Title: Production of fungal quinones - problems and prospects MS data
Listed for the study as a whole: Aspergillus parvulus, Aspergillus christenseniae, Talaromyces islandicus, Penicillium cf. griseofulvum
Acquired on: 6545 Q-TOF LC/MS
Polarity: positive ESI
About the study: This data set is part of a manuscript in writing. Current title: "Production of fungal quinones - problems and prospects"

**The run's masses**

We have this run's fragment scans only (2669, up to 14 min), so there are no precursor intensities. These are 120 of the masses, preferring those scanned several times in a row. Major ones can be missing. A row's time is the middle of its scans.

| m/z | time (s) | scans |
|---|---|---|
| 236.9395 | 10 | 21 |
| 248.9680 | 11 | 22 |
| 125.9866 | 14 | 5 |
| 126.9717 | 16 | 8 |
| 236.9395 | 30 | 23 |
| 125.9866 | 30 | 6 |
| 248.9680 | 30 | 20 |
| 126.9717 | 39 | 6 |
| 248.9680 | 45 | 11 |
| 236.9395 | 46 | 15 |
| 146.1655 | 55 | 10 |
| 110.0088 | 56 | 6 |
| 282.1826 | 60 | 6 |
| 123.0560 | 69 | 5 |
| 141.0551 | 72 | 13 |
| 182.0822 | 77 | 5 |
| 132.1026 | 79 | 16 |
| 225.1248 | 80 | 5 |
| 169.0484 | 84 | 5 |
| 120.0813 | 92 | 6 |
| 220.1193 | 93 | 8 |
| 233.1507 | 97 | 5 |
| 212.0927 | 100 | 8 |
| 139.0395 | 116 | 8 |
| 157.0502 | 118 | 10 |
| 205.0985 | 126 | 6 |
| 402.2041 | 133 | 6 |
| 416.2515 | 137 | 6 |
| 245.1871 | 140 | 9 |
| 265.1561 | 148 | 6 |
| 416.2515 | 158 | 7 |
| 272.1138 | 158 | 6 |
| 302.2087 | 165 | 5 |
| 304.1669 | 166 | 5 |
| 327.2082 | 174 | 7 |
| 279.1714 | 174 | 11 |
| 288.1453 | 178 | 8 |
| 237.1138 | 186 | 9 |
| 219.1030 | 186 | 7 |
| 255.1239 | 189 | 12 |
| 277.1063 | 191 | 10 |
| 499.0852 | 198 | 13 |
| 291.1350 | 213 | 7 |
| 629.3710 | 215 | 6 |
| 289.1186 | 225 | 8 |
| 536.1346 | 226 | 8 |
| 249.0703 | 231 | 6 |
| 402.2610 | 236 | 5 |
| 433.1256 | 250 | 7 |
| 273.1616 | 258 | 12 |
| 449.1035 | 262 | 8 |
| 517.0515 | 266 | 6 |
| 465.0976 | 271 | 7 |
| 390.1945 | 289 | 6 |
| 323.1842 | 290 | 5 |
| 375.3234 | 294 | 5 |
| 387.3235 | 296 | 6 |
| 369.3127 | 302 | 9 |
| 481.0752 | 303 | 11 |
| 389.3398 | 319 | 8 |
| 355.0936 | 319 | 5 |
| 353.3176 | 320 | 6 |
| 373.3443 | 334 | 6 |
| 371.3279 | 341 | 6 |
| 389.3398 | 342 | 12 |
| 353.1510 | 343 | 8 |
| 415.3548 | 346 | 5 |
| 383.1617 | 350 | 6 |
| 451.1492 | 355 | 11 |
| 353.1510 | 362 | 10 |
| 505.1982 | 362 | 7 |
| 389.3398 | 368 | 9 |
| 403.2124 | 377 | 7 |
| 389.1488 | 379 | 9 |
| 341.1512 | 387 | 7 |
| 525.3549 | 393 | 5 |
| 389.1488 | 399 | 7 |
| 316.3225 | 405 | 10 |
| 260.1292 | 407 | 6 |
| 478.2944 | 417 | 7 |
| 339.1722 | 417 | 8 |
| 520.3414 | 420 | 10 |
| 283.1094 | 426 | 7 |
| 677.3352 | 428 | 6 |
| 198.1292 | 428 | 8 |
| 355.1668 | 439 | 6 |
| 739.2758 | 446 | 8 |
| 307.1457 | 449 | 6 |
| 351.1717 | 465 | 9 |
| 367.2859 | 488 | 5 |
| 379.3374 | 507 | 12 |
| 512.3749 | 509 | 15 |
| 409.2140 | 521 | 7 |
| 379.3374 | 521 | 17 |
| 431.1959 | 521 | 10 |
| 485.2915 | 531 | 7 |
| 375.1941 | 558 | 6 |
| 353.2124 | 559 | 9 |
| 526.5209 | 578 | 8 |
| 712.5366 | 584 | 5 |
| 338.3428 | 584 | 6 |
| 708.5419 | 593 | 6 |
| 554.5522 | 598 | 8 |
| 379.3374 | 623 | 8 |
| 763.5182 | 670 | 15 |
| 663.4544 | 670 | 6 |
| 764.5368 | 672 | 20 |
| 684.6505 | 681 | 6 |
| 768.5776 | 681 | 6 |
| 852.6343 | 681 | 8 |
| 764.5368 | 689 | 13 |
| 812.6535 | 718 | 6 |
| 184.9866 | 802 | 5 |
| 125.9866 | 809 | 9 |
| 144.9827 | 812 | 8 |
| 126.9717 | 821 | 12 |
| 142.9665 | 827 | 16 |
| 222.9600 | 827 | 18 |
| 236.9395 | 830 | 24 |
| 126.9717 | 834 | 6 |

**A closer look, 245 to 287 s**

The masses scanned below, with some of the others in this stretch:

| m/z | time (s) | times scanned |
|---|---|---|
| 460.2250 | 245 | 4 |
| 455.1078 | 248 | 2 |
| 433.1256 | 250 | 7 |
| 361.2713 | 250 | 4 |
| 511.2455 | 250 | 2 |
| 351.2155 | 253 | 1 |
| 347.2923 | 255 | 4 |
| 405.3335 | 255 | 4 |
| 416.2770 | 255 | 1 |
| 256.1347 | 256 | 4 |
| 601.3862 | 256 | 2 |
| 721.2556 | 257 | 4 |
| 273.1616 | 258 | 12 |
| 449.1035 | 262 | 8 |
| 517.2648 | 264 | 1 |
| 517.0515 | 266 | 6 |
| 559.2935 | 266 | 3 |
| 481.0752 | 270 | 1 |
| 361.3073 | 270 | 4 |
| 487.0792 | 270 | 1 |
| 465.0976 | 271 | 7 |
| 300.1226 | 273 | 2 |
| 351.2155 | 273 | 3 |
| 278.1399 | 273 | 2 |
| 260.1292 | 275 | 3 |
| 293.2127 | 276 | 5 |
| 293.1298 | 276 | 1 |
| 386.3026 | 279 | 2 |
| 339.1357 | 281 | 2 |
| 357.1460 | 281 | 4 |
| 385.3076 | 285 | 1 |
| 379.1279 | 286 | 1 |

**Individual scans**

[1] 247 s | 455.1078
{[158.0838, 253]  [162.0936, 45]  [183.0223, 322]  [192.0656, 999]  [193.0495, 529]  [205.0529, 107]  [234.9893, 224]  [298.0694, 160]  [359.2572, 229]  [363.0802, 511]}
Ion C20H20N2NaO9+, likely [M+Na]+ of C20H20N2O9; structure open. This ion alone may not settle the call.

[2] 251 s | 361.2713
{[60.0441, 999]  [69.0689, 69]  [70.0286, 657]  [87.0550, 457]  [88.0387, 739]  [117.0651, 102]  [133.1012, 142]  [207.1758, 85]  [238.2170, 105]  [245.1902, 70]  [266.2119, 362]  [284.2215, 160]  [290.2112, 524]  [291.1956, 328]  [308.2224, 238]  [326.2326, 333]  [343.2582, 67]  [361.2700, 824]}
Ion C18H37N2O5+, likely [M+H]+ of C18H36N2O5; structure open.

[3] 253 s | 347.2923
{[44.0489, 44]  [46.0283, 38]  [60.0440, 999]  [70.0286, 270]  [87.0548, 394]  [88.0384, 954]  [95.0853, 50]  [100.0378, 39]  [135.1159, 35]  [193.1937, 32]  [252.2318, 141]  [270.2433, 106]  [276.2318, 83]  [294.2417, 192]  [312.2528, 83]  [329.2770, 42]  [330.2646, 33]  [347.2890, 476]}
Peaks explained: 294.2417 C18H32NO2+, 252.2318 C16H30NO+, 88.0384 C3H6NO2+, 87.0548 C3H7N2O+, 70.0286 C3H4NO+, 60.0440 C2H6NO+. The ion is C18H39N2O4+.

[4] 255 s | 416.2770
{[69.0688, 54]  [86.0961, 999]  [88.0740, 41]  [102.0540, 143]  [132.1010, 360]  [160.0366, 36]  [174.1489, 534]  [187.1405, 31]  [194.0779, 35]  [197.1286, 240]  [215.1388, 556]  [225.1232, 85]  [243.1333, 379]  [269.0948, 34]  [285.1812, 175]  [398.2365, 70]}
Peaks explained: 243.1333 C11H19N2O4+, 215.1388 C10H19N2O3+, 174.1489 C9H20NO2+, 86.0961 C5H12N+. Ion C20H38N3O6+, likely [M+H]+ of C20H37N3O6; structure open. Likely class: Polypeptides.

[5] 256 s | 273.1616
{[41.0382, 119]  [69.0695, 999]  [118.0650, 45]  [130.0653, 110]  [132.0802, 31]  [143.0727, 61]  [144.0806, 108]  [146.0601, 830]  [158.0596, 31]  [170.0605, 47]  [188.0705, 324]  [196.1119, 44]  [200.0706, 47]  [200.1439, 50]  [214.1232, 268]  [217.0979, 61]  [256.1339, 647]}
Peaks explained: 256.1339 C16H18NO2+, 188.0705 C11H10NO2+, 146.0601 C9H8NO+, 69.0695 C5H9+. Level 3: related to *NC(Cc1c[nH]c2ccccc12)C(=O)O with * = one 8:1 alkyl chain, with -C3H6 (-42.0470 Da). (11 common, 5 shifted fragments) That gives C16H20N2O2 ([M+H]+). The scaffold is a hypothesis.

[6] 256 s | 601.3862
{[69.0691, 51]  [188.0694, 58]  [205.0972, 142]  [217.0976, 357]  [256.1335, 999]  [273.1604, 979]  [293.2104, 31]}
By mass alone: 69.0691 C5H9+. Tentative formulas, best first: C34H53N2O7+, score 0.09.

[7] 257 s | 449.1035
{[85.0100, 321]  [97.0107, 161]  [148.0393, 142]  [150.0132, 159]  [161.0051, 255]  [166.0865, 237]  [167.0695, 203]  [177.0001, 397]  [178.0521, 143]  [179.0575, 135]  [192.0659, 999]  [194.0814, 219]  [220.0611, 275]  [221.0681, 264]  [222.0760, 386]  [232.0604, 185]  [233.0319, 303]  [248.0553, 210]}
Assigned ions: 192.0659 C10H10NO3+, 177.0001 C9H5O2S+. Ion C20H21N2O8S+, likely [M+H]+ of C20H20N2O8S; structure open.
Candidates for C20H20N2O8S [M+H]+, with the chance of each: 29% Aspergillazine A, COc1ccc2cc(NC(=O)C34CC5(O)C(C=CC(O)C5ON3)S4)c(=O)oc2c1OC; 11% COc1ccc2cc(NC(=O)C3=NOC4C(O)C=CC(S)C4(O)C3)c(=O)oc2c1OC; 60% something else

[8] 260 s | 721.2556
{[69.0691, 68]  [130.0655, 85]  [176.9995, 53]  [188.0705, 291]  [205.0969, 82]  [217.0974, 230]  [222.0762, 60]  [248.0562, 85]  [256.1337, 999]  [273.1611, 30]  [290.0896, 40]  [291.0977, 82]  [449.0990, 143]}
By mass alone: 130.0655 C9H8N+, 69.0691 C5H9+. Tentative formulas, best first: C26H45N2O21+, score 0.20.

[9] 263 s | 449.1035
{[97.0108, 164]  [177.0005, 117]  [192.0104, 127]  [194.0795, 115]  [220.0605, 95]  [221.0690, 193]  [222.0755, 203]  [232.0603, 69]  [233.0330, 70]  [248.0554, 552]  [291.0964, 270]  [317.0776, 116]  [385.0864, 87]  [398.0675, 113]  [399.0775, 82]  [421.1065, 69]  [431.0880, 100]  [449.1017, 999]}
Ion C20H21N2O8S+, likely [M+H]+ of C20H20N2O8S; structure open.
Candidates for C20H20N2O8S [M+H]+, with the chance of each: 28% Aspergillazine A, COc1ccc2cc(NC(=O)C34CC5(O)C(C=CC(O)C5ON3)S4)c(=O)oc2c1OC; 9% COc1ccc2cc(NC(=O)C3=NOC4C(O)C=CC(S)C4(O)C3)c(=O)oc2c1OC; 6% Penispirozine A, COc1ccc(C=C2NC(=O)C34CC5(O)C(C=CC(O)C5ON3C2=O)S4)c(O)c1OC; 57% something else

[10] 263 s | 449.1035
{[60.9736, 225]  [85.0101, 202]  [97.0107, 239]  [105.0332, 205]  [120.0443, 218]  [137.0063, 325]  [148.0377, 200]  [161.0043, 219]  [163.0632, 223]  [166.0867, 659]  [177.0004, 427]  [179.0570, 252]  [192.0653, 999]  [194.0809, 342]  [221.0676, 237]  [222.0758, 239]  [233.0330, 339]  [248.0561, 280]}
Assigned product ions: 192.0653 C10H10NO3+, 166.0867 C9H12NO2+. Ion C20H21N2O8S+, likely [M+H]+ of C20H20N2O8S; structure open.
Candidates for C20H20N2O8S [M+H]+, with the chance of each: 29% Aspergillazine A, COc1ccc2cc(NC(=O)C34CC5(O)C(C=CC(O)C5ON3)S4)c(=O)oc2c1OC; 11% COc1ccc2cc(NC(=O)C3=NOC4C(O)C=CC(S)C4(O)C3)c(=O)oc2c1OC; 60% something else

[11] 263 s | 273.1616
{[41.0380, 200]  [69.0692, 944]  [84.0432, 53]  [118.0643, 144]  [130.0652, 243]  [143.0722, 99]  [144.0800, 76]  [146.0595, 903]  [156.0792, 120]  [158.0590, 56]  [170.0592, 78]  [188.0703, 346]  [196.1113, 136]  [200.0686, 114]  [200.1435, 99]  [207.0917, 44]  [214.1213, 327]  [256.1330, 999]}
Fragments: 256.1330 C16H18NO2+, 214.1213 C14H16NO+, 188.0703 C11H10NO2+, 146.0595 C9H8NO+, 130.0652 C9H8N+, 69.0692 C5H9+. Ion C16H21N2O2+, likely [M+H]+ of C16H20N2O2; structure open.
Candidates for C16H20N2O2 [M+H]+, with the chance of each: 5% 2-amino-3-[1-(3-methylbut-2-enyl)indol-3-yl]propanoic acid, CC(C)=CCn1cc(CC(N)C(=O)O)c2ccccc21; 4% CC(C)=CCc1cccc2[nH]cc(CC(N)C(=O)O)c12; 3% 7-(3-methylbut-2-enyl)-tryptophan, CC(C)=CCc1cccc2c(CC(N)C(=O)O)c[nH]c12; 3% R-n-dmat, C=CC(C)(C)n1cc(CC(N)C(=O)O)c2ccccc21; 85% something else

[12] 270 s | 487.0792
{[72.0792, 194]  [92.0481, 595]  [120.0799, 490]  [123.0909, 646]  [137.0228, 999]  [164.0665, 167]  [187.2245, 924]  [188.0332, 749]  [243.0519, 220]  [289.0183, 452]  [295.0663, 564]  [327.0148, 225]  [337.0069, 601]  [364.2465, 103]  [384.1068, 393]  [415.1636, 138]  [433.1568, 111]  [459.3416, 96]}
Ion C20H20N2NaO9S+, likely [M+Na]+ of C20H20N2O9S; structure open. This ion alone may not settle the call.

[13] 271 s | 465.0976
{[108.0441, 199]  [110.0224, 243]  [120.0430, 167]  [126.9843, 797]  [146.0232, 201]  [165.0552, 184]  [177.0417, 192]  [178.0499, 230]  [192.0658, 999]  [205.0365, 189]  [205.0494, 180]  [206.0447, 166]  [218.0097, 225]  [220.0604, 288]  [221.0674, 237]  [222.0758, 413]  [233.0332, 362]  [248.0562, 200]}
Appears at about the same time as scan 12, and together they fit one molecule, C20H20N2O9S, as [M+Na]+ there and [M+H]+ here. That would make the ion C20H21N2O9S+.

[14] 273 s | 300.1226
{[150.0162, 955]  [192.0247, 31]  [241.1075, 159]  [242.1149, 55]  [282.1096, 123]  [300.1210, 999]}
Assigned product ions: 282.1096 C15H17NNaO3+, 242.1149 C13H17NNaO2+, 150.0162 C5H5NNaO3+. Ion C15H19NNaO4+, likely [M+Na]+ of C15H19NO4; structure open.

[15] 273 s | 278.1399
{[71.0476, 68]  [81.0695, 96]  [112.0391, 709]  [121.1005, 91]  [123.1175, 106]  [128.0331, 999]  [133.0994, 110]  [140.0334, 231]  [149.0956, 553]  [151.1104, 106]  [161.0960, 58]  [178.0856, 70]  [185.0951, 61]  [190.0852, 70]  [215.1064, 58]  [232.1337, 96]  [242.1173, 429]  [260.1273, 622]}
Comes out with scan 14, and the two masses fit one molecule, C15H19NO4, as [M+Na]+ there and [M+H]+ here. So this ion is probably C15H20NO4+.

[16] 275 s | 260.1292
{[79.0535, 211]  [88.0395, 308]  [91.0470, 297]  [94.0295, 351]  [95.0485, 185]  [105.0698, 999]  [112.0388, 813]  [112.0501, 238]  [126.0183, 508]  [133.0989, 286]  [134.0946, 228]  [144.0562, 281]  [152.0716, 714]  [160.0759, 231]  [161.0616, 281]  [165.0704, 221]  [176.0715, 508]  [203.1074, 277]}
Peaks explained: 112.0388 C5H6NO2+, 105.0698 C8H9+. Ion C15H18NO3+, likely [M+H]+ of C15H17NO3; structure open.
Candidates for C15H17NO3 [M+H]+, with the chance of each: 44% CC=CC=CC=C(C)C=CC(=O)C1=C(O)NCC1=O; 56% something else

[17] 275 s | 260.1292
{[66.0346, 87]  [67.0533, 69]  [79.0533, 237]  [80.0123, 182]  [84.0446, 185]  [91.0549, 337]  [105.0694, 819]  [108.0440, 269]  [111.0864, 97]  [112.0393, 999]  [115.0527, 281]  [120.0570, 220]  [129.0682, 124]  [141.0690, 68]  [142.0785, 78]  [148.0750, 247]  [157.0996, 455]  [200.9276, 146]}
Assigned product ions: 148.0750 C9H10NO+, 112.0393 C5H6NO2+, 108.0440 C6H6NO+, 105.0694 C8H9+, 91.0549 C7H7+, 79.0533 C6H7+. Ion C15H18NO3+, likely [M+H]+ of C15H17NO3; structure open.

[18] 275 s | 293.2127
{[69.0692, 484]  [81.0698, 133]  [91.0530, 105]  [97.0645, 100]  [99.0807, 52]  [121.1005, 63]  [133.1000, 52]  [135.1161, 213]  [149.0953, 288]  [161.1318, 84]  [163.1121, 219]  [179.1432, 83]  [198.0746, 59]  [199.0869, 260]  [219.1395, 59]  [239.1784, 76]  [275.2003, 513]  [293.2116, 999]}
Fragments: 275.2003 C18H27O2+, 163.1121 C11H15O+, 149.0953 C10H13O+, 69.0692 C5H9+. The ion is C18H29O3+.

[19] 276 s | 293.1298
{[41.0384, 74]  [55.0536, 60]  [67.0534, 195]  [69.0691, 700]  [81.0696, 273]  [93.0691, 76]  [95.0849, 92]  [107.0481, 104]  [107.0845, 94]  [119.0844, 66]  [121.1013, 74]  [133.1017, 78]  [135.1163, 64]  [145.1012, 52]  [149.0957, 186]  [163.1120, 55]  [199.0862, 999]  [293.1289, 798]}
Assigned product ions: 199.0862 C12H11N2O+, 81.0696 C6H9+, 69.0691 C5H9+, 67.0534 C5H7+. Ion C18H17N2O2+, likely [M+H]+ of C18H16N2O2; structure open.
Candidates for C18H16N2O2 [M+H]+, with the chance of each: 39% 4-({5-[(4-hydroxyphenyl)methyl]pyrazin-2-yl}methyl)phenol, Oc1ccc(Cc2cnc(Cc3ccc(O)cc3)cn2)cc1; 21% Lentzeacin C, Oc1ccc(Cc2cncc(Cc3ccc(O)cc3)n2)cc1; 40% something else

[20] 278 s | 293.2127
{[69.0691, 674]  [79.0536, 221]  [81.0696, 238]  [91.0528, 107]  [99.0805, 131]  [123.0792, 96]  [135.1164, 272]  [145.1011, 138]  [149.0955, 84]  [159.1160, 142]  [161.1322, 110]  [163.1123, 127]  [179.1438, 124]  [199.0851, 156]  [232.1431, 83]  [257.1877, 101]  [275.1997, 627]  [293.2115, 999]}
Assigned ions: 275.1997 C18H27O2+, 159.1160 C12H15+, 135.1164 C10H15+, 81.0696 C6H9+, 79.0536 C6H7+, 69.0691 C5H9+. The ion is C18H29O3+.

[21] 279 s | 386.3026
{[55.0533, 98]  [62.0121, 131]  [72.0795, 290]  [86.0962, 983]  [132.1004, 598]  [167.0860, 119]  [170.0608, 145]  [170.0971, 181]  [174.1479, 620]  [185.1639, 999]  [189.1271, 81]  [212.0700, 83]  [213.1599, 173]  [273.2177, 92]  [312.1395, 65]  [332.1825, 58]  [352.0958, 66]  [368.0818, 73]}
Assigned ions: 213.1599 C11H21N2O2+, 185.1639 C10H21N2O+, 174.1479 C9H20NO2+, 170.0971 C12H12N+, 86.0962 C5H12N+, 72.0795 C4H10N+. Ion C20H40N3O4+, likely [M+H]+ of C20H39N3O4; structure open.

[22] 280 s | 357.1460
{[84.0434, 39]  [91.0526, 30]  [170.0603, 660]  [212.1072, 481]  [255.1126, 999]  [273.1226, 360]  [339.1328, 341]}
Peaks explained: 273.1226 C15H17N2O3+, 255.1126 C15H15N2O2+, 212.1072 C14H14NO+, 170.0603 C11H8NO+. Best ion formula, uncertain: C19H21N2O5+.
Candidates for C19H20N2O5 [M+H]+, with the chance of each: 15% CC(=O)CC(=O)N1C(=O)C2C(Cc3cccc4c3C2(O)C(=O)N4)C1(C)C (in silico); 85% something else

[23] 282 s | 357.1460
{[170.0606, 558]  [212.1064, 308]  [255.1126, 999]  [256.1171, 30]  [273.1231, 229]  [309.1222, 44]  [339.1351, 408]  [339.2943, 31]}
Assigned product ions: 339.1351 C19H19N2O4+, 309.1222 C18H17N2O3+, 273.1231 C15H17N2O3+, 255.1126 C15H15N2O2+, 212.1064 C14H14NO+, 170.0606 C11H8NO+. Best ion formula, uncertain: C19H21N2O5+.
Candidates for C19H20N2O5 [M+H]+, with the chance of each: 15% CC(=O)CC(=O)N1C(=O)C2C(Cc3cccc4c3C2(O)C(=O)N4)C1(C)C (in silico); 85% something else

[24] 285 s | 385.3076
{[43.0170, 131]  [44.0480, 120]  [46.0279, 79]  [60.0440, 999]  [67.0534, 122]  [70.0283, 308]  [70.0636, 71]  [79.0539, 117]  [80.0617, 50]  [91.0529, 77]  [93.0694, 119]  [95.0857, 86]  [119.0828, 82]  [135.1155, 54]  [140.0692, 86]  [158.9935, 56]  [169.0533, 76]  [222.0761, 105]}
Fragments: 70.0283 C3H4NO+, 60.0440 C2H6NO+, 43.0170 C2H3O+. Ion C21H41N2O4+, likely [M+NH4]+ of C21H37NO4; structure open.

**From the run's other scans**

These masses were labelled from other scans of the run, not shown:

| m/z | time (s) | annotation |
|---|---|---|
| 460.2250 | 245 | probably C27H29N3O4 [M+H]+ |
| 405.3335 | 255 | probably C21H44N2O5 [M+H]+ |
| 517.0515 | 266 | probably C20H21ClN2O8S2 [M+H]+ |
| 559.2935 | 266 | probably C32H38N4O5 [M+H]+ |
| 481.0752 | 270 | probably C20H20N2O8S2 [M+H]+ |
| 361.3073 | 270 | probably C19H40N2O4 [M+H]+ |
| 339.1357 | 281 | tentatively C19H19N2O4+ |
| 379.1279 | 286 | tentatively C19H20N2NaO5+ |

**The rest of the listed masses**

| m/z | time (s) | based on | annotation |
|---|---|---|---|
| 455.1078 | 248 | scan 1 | probably C20H20N2O9 [M+Na]+ |
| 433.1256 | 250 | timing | probably [M+H]+ of the molecule that gives 455.1078 (C20H20N2O9) |
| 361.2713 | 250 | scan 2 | probably C18H36N2O5 [M+H]+ |
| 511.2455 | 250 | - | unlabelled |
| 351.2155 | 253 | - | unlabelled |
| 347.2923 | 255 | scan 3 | C18H39N2O4+ |
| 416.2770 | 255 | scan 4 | probably C20H37N3O6 [M+H]+ |
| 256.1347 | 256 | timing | probably [M+H-NH3]+ of the molecule that gives 273.1616 (C16H20N2O2) |
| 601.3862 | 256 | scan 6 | unlabelled |
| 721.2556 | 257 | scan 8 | unlabelled |
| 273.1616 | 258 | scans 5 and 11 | probably C16H20N2O2 [M+H]+ |
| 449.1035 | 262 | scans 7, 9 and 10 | probably C20H20N2O8S [M+H]+ |
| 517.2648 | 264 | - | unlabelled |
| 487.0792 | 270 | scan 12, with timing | probably [M+Na]+ of the molecule that gives 465.0976 (C20H20N2O9S) |
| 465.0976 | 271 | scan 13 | probably C20H20N2O9S [M+H]+ |
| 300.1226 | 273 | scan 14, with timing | probably [M+Na]+ of the molecule that gives 278.1399 (C15H19NO4) |
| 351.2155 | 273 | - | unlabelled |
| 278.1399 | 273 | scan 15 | probably C15H19NO4 [M+H]+ |
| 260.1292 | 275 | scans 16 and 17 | probably C15H17NO3 [M+H]+ |
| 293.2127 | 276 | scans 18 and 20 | C18H29O3+ |
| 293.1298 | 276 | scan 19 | probably C18H16N2O2 [M+H]+ |
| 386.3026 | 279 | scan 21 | probably C20H39N3O4 [M+H]+ |
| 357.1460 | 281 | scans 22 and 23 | tentatively C19H21N2O5+ |
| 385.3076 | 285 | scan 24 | probably C21H37NO4 [M+NH4]+ |

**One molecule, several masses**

- At 248 s, 2 masses probably come from one molecule, C20H20N2O9: 455.1078 [M+Na]+ and 433.1256 [M+H]+.
- At 258 s, 2 masses probably come from one molecule, C16H20N2O2: 273.1616 [M+H]+ and 256.1347 [M+H-NH3]+.
- At 271 s, 2 masses probably come from one molecule, C20H20N2O9S: 465.0976 [M+H]+ and 487.0792 [M+Na]+.
- At 273 s, 2 masses probably come from one molecule, C15H19NO4: 278.1399 [M+H]+ and 300.1226 [M+Na]+.